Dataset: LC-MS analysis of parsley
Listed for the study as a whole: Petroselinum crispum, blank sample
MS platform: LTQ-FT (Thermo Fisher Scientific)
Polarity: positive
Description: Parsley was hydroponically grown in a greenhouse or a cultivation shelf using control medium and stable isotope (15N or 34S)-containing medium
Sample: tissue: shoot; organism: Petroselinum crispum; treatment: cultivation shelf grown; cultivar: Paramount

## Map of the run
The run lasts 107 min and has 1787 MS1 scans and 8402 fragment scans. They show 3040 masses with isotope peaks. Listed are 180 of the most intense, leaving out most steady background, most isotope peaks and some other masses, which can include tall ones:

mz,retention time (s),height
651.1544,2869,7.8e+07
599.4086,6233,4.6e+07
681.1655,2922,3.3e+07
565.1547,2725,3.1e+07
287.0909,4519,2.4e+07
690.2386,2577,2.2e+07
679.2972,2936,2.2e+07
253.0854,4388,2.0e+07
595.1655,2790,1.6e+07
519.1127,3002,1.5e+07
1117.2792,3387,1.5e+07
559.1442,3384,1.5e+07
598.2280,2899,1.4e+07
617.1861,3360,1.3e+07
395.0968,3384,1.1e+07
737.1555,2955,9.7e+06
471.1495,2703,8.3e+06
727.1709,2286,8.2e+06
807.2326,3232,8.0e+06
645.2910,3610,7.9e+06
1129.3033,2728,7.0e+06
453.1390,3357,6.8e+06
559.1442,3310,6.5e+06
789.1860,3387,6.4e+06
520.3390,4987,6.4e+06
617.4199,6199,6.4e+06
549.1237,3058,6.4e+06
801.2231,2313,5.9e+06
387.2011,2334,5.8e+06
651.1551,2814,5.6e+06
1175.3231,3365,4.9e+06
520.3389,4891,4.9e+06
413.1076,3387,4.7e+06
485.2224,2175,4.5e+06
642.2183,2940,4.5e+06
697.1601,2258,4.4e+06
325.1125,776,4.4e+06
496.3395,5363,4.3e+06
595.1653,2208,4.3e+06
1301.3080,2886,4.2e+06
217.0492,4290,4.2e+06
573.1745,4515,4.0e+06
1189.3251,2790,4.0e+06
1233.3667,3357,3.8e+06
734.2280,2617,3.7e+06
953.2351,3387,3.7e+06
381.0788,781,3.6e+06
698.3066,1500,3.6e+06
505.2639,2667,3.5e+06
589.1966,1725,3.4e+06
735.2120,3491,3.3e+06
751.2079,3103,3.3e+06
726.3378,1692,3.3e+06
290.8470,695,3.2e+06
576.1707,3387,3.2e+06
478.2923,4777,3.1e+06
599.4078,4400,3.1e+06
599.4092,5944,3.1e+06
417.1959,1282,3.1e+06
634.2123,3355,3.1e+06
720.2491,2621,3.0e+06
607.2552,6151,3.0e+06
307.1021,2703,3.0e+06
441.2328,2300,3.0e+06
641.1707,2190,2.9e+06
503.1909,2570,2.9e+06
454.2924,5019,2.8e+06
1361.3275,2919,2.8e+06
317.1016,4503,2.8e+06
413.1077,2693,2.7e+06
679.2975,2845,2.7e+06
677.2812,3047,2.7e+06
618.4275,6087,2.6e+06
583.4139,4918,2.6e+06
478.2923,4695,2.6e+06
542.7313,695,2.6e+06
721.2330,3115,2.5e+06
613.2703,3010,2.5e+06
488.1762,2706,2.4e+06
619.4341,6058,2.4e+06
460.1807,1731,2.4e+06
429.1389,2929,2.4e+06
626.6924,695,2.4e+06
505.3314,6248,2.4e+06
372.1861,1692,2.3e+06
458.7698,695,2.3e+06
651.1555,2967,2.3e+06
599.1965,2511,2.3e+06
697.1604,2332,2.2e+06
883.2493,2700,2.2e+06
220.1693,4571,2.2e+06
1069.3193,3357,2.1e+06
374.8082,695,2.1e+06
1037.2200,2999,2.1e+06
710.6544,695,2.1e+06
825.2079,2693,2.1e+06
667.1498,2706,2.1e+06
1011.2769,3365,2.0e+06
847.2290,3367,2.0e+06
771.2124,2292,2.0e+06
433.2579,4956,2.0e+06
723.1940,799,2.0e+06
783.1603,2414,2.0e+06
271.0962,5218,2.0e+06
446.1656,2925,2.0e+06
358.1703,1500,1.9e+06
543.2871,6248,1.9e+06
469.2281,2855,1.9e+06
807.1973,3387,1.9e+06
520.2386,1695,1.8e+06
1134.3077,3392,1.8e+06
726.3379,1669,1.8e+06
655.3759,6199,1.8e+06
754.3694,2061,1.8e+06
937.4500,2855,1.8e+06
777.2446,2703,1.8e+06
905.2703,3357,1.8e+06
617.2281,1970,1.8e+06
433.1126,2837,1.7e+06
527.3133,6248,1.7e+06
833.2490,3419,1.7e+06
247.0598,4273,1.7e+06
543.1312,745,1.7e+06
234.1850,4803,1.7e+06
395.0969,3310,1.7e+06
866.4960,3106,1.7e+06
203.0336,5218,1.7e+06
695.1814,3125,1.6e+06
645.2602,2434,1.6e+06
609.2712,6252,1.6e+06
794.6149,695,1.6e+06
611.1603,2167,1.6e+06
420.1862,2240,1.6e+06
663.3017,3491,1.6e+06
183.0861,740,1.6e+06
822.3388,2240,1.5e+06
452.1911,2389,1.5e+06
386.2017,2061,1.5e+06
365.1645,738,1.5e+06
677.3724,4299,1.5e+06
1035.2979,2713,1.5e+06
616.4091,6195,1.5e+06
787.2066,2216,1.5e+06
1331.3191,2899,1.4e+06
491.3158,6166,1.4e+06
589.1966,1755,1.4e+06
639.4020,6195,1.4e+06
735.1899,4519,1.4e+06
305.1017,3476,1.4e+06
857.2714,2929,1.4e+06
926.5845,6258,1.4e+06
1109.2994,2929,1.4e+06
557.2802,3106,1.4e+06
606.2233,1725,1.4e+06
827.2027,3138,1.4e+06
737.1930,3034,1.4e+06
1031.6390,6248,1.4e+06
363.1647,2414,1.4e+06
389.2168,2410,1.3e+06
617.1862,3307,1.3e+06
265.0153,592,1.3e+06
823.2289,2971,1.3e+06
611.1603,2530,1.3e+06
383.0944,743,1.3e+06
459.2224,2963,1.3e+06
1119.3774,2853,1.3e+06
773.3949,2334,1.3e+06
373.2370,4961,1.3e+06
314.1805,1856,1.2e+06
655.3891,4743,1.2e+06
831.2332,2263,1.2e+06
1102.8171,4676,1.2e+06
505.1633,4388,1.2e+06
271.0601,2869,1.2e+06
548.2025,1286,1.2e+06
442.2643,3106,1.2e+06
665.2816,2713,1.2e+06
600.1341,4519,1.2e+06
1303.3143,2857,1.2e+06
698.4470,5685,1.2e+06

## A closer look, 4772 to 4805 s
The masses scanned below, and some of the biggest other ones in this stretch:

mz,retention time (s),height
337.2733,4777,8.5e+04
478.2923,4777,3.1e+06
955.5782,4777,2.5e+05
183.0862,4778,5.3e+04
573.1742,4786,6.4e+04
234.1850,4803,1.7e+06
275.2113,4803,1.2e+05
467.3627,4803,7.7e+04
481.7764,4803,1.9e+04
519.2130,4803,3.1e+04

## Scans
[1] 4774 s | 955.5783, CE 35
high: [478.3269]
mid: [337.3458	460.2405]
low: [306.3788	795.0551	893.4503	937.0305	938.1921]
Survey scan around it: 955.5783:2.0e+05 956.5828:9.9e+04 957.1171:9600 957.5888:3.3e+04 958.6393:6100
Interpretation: Tentatively the lipid LPE 18:2 (C23H44NO7P, [2M+H]+). Another ion of the same compound would help confirm this.
Peak assignments:
  337.3458 = C23H45O+

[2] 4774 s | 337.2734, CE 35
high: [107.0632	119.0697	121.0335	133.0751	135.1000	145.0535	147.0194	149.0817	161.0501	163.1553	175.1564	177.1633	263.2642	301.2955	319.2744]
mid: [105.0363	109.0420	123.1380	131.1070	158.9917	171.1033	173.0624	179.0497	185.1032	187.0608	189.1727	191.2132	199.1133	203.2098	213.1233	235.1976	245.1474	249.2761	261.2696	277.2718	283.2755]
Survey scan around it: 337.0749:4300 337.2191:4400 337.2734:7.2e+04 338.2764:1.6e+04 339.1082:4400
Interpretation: Best ion formula, uncertain: C21H37O3+. Some main peaks are unassigned, so the spectrum may be mixed.

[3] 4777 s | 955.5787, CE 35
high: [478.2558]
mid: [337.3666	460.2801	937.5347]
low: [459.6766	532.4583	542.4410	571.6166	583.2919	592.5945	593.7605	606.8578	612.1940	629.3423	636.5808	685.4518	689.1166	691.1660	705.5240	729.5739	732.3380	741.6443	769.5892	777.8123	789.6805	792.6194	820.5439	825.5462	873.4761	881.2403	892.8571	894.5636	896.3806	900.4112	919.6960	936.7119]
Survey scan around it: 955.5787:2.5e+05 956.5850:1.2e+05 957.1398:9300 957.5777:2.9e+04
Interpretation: Tentatively the lipid LPE 18:2 (C23H44NO7P, [2M+H]+). Another ion of the same compound would help confirm this.
Peak assignments:
  478.2558 = C22H41NO8P+

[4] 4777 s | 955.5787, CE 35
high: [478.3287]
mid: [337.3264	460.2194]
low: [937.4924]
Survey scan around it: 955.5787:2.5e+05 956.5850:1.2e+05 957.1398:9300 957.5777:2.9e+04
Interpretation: Tentatively the lipid LPE 18:2 (C23H44NO7P, [2M+H]+). Another ion of the same compound would help confirm this.
Peak assignments:
  478.3287 = C24H49NO6P+

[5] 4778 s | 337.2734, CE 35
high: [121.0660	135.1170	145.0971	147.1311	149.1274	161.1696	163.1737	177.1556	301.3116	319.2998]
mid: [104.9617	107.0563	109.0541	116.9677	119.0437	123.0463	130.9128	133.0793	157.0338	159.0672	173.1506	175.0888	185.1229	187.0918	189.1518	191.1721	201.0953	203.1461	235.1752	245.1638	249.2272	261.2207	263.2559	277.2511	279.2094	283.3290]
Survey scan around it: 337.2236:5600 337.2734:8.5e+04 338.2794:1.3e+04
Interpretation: Best ion formula, uncertain: C21H37O3+. The call may need more than this one scan. Some main peaks are unassigned, so the spectrum may be mixed.

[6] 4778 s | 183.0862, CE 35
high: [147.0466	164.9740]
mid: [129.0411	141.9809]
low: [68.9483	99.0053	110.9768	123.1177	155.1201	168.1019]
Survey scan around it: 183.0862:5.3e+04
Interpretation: Best ion formula, uncertain: C6H15O6+. This scan alone may not settle the call. Some main peaks are unassigned, so the spectrum may be mixed.

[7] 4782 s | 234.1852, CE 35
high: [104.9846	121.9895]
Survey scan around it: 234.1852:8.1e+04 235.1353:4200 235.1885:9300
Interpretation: Best ion formula, uncertain: C15H24NO+. This scan alone may not settle the call. Some main peaks are unassigned, so the spectrum may be mixed.

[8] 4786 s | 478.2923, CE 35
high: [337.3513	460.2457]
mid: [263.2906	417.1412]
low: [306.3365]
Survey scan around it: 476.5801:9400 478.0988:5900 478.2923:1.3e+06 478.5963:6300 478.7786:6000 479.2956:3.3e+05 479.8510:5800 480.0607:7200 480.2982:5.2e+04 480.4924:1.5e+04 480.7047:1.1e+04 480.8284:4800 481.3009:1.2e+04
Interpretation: Best ion formula, uncertain: C23H45NO7P+. This scan alone may not settle the call. Some main peaks are unassigned, so the spectrum may be mixed.

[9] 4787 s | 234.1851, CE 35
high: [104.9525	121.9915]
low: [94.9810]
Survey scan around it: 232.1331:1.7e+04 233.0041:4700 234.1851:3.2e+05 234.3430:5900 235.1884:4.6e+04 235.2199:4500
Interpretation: Best ion formula, uncertain: C15H24NO+. Some main peaks are unassigned, so the spectrum may be mixed.

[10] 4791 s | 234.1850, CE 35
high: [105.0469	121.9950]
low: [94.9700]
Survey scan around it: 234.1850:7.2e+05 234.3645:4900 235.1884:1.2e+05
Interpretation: Best ion formula, uncertain: C15H24NO+. Some main peaks are unassigned, so the spectrum may be mixed.

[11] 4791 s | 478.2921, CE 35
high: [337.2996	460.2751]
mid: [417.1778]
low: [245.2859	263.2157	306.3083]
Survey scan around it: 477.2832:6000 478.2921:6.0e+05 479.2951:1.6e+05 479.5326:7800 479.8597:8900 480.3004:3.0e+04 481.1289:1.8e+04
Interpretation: Best ion formula, uncertain: C23H45NO7P+. This scan alone may not settle the call.

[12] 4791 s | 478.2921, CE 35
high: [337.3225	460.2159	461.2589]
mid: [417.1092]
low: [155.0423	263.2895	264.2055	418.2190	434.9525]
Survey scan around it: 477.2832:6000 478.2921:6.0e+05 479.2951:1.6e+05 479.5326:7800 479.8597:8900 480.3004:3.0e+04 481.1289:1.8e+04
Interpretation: Best ion formula, uncertain: C23H45NO7P+. This scan alone may not settle the call. Some main peaks are unassigned, so the spectrum may be mixed.

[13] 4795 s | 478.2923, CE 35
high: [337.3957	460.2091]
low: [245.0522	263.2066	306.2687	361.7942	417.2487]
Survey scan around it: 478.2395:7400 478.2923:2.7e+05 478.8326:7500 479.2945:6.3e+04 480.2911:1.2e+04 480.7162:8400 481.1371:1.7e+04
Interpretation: Best ion formula, uncertain: C23H45NO7P+. This scan alone may not settle the call. Some main peaks are unassigned, so the spectrum may be mixed.

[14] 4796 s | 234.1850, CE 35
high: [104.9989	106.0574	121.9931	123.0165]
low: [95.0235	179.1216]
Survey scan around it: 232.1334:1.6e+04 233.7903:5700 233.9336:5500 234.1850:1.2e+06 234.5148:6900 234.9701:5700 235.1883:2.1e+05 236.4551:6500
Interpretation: Best ion formula, uncertain: C15H24NO+. Some main peaks are unassigned, so the spectrum may be mixed.

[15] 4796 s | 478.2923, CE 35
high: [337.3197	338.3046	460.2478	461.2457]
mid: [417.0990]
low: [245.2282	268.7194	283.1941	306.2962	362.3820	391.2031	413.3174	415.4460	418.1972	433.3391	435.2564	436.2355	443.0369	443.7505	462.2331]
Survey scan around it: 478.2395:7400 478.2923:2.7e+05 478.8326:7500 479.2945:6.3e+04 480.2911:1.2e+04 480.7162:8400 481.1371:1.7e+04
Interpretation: Best ion formula, uncertain: C23H45NO7P+. This scan alone may not settle the call. Some main peaks are unassigned, so the spectrum may be mixed.

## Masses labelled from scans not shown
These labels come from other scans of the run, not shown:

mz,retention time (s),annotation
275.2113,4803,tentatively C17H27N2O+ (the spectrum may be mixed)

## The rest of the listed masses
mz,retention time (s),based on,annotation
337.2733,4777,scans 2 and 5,tentatively C21H37O3+ (the spectrum may be mixed)
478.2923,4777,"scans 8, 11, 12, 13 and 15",tentatively C23H45NO7P+ (the spectrum may be mixed)
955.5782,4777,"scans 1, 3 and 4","tentatively LPE 18:2, C23H44NO7P [2M+H]+"
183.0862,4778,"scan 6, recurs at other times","tentatively C6H15O6+ (the spectrum may be mixed) (perhaps background, or a peak's tail)"
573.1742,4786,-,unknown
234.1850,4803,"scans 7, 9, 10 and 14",tentatively C15H24NO+ (the spectrum may be mixed)
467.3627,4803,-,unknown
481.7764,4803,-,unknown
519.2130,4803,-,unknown